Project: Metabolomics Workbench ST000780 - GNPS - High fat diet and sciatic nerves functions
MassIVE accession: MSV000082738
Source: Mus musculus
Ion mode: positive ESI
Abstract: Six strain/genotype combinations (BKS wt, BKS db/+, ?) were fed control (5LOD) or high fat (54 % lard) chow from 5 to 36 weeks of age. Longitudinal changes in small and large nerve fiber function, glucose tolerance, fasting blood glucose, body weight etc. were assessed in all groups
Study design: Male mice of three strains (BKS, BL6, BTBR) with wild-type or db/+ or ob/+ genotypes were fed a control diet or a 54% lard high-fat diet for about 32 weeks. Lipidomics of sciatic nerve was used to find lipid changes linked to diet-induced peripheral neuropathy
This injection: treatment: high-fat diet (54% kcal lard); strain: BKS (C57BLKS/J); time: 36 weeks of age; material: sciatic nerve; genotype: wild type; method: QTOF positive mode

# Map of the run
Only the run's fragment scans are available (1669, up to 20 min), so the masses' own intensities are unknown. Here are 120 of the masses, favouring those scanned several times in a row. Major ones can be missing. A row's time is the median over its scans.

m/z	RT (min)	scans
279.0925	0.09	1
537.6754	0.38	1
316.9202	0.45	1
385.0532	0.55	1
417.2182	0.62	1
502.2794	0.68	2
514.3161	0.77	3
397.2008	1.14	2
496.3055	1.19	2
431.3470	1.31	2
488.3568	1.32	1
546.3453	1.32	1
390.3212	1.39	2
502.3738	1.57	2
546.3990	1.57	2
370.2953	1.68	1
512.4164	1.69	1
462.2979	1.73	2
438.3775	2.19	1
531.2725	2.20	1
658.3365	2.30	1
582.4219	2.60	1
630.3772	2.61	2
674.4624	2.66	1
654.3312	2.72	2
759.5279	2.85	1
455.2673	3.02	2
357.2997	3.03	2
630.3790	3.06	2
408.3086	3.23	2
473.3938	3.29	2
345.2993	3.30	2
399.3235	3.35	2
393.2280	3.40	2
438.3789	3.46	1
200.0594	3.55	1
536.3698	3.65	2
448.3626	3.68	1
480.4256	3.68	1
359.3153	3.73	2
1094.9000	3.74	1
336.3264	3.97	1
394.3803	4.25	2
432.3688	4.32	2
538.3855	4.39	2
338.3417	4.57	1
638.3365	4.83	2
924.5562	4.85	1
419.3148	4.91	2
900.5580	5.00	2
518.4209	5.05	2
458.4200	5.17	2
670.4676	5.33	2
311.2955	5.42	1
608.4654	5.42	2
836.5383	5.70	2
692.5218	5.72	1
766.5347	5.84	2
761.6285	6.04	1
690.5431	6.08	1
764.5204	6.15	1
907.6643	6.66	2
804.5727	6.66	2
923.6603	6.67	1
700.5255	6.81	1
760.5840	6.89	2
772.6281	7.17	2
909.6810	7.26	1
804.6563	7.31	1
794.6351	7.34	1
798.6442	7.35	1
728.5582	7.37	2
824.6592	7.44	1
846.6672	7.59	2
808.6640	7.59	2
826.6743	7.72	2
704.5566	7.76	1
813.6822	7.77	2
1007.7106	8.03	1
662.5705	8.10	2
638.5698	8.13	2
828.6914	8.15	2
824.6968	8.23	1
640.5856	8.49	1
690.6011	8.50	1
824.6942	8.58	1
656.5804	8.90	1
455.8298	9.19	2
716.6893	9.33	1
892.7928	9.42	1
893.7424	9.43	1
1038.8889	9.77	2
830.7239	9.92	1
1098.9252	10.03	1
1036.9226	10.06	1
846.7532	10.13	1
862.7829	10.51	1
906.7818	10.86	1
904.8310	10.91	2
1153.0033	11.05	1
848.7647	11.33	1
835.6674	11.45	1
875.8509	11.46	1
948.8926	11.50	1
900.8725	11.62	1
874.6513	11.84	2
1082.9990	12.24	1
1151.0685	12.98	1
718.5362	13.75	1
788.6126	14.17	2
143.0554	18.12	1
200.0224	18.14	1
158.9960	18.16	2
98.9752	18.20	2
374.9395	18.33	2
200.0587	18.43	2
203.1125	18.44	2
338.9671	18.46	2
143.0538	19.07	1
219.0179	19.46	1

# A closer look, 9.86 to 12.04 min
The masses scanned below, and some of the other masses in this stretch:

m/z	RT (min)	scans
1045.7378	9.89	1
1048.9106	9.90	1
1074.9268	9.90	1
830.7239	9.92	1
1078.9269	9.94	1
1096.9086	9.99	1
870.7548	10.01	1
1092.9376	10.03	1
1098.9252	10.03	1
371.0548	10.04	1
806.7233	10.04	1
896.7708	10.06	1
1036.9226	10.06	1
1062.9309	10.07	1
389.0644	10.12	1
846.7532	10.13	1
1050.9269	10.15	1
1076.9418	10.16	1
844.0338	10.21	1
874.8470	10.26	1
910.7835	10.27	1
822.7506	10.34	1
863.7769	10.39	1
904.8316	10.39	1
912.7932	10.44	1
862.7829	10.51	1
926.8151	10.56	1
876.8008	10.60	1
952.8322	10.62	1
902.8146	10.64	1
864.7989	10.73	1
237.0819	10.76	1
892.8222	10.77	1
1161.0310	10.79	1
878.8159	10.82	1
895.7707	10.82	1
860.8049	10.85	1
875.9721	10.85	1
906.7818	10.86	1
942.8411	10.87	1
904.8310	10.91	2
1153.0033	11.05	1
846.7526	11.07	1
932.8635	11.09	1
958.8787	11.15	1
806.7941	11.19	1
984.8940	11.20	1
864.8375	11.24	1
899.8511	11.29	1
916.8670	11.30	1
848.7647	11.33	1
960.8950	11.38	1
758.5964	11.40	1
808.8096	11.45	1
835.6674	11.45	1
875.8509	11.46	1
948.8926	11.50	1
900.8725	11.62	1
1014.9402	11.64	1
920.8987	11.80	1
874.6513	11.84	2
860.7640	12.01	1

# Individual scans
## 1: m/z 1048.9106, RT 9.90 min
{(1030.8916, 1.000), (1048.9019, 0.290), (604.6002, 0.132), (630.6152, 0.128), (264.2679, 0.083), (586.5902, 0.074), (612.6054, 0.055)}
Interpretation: Ion formula probably C64H122NO9+.

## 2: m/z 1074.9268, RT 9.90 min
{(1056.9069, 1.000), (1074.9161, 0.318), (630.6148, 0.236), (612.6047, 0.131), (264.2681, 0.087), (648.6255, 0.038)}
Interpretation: Likely formula C66H123NO9 ([M+H]+, ion C66H124NO9+).

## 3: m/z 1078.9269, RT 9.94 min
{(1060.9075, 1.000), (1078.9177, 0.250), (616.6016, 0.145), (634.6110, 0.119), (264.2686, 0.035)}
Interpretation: Likely formula C65H123NO10 ([M+H]+, ion C65H124NO10+). Estimated probability 0.97. Class: Sphingolipids.
Candidates for C65H123NO10 [M+H]+, with the chance of each:
  CCCCCCC=CCCCCCCCCCC(=O)OC1C(OCC(NC(=O)C(O)CCCCCCCCCCCCCCCCCCCCCC)C(O)C=CCCCCCCCCCCCC)OC(CO)C(O)C1O 0.23
  CCCCCCCCC=CCCCCCCCC(=O)OC1C(OCC(NC(=O)C(O)CCCCCCCCCCCCCCCCCCCCC)C(O)C=CCCCCCCCCCCCCC)OC(CO)C(O)C1O (in silico) 0.03
  something else 0.74

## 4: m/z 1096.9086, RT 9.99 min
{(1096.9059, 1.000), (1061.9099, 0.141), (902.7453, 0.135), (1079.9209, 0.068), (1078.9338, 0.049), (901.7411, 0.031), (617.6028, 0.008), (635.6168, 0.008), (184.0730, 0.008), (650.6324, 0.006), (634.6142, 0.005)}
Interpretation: The ion is C66H123NNaO9+. This ion alone may not settle the call.

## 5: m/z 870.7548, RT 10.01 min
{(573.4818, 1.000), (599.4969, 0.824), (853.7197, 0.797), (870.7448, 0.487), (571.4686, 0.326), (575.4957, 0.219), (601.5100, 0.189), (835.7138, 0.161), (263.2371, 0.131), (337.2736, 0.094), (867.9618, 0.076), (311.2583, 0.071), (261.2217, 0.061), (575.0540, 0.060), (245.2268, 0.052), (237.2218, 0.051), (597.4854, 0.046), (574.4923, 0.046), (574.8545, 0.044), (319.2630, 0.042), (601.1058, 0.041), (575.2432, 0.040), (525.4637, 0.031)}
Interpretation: The ion is C55H100NO6+.

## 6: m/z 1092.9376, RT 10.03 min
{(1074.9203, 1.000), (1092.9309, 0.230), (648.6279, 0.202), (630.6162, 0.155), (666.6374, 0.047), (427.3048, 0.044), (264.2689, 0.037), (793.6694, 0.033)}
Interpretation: Likely formula C66H125NO10 ([M+H]+, ion C66H126NO10+). Estimated probability 0.99. Class: Sphingolipids.
Candidates for C66H125NO10 [M+H]+, with the chance of each:
  CCCCCCC=CCCCCCCCCCC(=O)OC1C(OCC(NC(=O)C(O)CCCCCCCCCCCCCCCCCCCCCC)C(O)C=CCCCCCCCCCCCCC)OC(CO)C(O)C1O 0.15
  something else 0.85

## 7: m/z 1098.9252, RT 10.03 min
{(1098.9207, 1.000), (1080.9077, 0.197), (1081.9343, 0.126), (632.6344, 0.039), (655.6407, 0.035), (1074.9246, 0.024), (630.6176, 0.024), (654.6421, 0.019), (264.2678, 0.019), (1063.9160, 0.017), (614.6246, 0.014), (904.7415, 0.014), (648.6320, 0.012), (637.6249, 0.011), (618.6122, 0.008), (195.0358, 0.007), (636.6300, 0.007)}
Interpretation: A weak lead: HexCer 60:3;O3, C66H125NO9, [M+Na]+. This ion alone may not settle the call. Estimated probability 0.63.

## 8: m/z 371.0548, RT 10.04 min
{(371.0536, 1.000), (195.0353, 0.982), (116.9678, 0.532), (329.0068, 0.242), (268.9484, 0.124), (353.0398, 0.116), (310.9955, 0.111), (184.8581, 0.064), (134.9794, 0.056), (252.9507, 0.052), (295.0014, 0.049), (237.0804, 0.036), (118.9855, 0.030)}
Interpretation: Reads as metal adduct ion. A better scan would help confirm this. Estimated probability 0.74.

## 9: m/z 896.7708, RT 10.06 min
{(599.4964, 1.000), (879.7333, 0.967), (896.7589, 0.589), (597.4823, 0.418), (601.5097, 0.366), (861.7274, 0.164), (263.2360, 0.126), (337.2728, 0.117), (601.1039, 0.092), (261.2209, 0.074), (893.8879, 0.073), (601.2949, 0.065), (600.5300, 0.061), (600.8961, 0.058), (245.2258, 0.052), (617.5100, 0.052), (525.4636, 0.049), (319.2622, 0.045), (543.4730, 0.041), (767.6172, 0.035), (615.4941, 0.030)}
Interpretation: The ion is C57H102NO6+.

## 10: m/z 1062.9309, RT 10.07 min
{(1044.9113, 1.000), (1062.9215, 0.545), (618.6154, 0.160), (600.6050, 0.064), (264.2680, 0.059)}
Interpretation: Likely formula C65H123NO9 ([M+H]+, ion C65H124NO9+). A better scan would help confirm this. Estimated probability 0.84.
Candidates for C65H123NO9 [M+H]+, with the chance of each:
  CCCCCCC=CCCCCCCCCCC(=O)OC1C(OCC(NC(=O)CCCCCCCCCCCCCCCCCCCCCC)C(O)C=CCCCCCCCCCCCCC)OC(CO)C(O)C1O (in silico) 0.07
  CCCCCCCCC=CCCCCCCCC(=O)OCC1OC(OCC(NC(=O)CCCCCCCCCCCCCCCCCCCCCC)C(O)C=CCCCCCCCCCCCCC)C(O)C(O)C1O (in silico) 0.03
  something else 0.90

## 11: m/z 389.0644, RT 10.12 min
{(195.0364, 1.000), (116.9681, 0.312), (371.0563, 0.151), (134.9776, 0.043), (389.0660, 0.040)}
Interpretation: The ion at 195.0364 would be the monomer if this is a proton-bound dimer. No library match. Ranked ion formulas (unconfirmed): C13H18N4O6PS+ 0.08. Precursor loses H2O to 371.0563.

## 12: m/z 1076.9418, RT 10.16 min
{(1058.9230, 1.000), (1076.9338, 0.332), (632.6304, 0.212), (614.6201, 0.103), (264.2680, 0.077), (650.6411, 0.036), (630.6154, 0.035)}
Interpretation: The ion is C66H126NO9+.

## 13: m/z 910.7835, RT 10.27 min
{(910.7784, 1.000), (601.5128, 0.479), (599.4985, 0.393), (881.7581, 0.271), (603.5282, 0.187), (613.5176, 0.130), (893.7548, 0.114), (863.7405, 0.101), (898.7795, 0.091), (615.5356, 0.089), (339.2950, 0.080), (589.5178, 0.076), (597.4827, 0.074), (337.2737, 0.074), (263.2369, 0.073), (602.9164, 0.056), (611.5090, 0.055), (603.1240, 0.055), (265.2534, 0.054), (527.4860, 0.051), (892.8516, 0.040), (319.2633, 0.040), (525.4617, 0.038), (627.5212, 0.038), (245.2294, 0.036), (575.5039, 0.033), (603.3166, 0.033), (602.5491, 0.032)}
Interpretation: The ion is C58H104NO6+.

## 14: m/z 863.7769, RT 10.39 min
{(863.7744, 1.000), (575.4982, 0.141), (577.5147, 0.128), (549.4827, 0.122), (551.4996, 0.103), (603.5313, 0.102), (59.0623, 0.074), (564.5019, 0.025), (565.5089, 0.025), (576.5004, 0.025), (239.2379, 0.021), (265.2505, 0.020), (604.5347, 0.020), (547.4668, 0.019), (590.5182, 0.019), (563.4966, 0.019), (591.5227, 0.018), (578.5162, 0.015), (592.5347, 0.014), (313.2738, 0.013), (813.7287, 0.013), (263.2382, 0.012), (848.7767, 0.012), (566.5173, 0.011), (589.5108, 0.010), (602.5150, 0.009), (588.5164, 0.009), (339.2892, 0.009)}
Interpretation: Ion formula probably C53H103N2O6+. This ion alone may not settle the call. Estimated probability 0.60.

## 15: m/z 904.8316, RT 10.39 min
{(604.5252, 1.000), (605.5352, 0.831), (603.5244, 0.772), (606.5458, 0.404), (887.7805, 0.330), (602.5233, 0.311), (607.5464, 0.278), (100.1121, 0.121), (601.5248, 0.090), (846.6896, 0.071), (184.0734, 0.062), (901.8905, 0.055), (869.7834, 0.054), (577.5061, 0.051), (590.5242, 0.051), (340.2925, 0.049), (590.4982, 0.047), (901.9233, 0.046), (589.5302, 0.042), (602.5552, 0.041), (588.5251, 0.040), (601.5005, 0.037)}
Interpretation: The ion is C57H110NO6+. Estimated probability 0.94. Class: Glycerolipids.

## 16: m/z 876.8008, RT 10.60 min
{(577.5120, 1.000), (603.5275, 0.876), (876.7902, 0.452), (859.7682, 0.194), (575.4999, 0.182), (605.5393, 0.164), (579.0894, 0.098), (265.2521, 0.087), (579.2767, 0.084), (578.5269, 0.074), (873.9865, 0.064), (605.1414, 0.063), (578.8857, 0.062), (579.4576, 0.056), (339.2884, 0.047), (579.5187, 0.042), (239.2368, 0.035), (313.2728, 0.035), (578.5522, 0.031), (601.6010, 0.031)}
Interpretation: Ion formula probably C55H106NO6+. The call may need more than this one scan.

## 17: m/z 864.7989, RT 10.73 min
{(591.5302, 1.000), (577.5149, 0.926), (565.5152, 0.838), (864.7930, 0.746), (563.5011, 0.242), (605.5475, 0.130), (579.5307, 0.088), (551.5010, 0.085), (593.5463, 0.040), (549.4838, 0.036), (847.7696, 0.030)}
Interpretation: triacylglycerol; TG 51:1; C54H102O6; [M+NH4]+. Sum composition; the individual chains are not resolved.

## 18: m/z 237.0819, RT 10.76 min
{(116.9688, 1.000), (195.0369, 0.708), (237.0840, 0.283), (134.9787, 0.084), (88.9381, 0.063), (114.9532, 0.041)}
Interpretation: Reads as inorganic or metal-containing ion. Estimated probability 0.93.

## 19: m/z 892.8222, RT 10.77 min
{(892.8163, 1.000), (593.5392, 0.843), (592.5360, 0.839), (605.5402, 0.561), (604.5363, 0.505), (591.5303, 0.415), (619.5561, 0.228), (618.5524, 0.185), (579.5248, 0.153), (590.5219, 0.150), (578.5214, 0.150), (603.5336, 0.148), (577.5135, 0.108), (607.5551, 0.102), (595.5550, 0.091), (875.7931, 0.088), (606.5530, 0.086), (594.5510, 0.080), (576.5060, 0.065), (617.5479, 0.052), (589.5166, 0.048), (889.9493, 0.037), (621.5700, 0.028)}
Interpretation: The ion is C56H108NO6+. The selected precursor is its M+2 isotope peak.

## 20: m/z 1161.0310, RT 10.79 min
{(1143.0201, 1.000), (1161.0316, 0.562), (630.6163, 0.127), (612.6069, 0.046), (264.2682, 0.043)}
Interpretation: Likely formula C72H137NO9 ([M+H]+, ion C72H138NO9+). Estimated probability 0.76.

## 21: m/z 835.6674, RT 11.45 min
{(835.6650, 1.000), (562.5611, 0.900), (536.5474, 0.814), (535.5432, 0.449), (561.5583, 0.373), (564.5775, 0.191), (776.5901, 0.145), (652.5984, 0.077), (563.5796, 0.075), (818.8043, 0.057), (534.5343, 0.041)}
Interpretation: Likely the lipid SM 42:2;O2 (C47H93N2O6P, [M+Na]+). This ion alone may not settle the call. Estimated probability 0.73.

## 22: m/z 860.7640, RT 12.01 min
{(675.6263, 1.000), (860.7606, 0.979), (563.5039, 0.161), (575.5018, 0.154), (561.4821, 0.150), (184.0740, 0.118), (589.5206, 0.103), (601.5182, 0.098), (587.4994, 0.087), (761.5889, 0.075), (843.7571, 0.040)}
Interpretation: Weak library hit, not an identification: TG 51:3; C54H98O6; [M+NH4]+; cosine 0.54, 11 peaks. No confident formula.

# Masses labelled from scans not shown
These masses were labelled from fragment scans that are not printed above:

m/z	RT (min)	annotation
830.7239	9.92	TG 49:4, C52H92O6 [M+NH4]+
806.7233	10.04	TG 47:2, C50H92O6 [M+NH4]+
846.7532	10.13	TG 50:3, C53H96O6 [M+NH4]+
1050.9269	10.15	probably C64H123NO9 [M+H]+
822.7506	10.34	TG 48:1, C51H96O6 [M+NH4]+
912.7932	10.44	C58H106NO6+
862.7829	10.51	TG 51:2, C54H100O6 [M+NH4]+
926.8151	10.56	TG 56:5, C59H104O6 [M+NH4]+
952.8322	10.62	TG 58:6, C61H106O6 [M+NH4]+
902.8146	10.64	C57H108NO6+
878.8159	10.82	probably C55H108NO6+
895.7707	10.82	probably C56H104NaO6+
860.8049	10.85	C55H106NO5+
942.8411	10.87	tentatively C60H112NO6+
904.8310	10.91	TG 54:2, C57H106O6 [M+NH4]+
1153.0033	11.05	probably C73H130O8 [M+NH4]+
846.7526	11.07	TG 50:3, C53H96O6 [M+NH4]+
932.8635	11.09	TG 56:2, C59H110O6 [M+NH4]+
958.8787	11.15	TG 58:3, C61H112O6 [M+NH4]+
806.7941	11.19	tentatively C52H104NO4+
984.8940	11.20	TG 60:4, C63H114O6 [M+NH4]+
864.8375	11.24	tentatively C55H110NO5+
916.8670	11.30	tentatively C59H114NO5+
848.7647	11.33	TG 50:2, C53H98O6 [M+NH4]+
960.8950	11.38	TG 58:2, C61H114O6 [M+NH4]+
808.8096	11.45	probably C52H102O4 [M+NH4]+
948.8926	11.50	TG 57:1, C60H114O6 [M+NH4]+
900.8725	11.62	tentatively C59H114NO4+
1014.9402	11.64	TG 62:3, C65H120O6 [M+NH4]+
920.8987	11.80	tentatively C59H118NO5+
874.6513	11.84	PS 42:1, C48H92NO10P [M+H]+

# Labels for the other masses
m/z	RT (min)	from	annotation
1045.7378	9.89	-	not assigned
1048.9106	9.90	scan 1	tentatively C64H122NO9+
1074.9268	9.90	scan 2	probably C66H123NO9 [M+H]+
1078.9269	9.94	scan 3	probably C65H123NO10 [M+H]+
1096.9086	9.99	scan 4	probably C66H123NNaO9+
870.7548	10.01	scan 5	probably C55H100NO6+
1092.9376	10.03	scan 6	probably C66H125NO10 [M+H]+
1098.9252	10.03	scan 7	tentatively HexCer 60:3;O3, C66H125NO9 [M+Na]+
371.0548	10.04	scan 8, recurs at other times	probably a metal adduct ion (perhaps background, or a peak's tail)
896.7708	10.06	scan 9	probably C57H102NO6+
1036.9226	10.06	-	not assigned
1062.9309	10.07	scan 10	probably C65H123NO9 [M+H]+
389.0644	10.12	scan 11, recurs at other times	not assigned (perhaps background, or a peak's tail)
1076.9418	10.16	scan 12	probably C66H126NO9+
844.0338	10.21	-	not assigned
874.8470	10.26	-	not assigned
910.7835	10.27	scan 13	probably C58H104NO6+
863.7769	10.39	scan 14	tentatively C53H103N2O6+
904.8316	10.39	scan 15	C57H110NO6+
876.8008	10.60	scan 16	tentatively C55H106NO6+
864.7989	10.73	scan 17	TG 51:1, C54H102O6 [M+NH4]+
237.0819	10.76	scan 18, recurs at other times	probably an inorganic or metal-containing ion (perhaps background, or a peak's tail)
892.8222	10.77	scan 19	perhaps an isotope peak of C56H108NO6+
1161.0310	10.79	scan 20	probably C72H137NO9 [M+H]+
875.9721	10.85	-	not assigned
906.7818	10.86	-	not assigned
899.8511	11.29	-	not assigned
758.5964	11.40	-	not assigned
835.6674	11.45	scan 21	likely SM 42:2;O2, C47H93N2O6P [M+Na]+
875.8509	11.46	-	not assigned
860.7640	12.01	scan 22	not assigned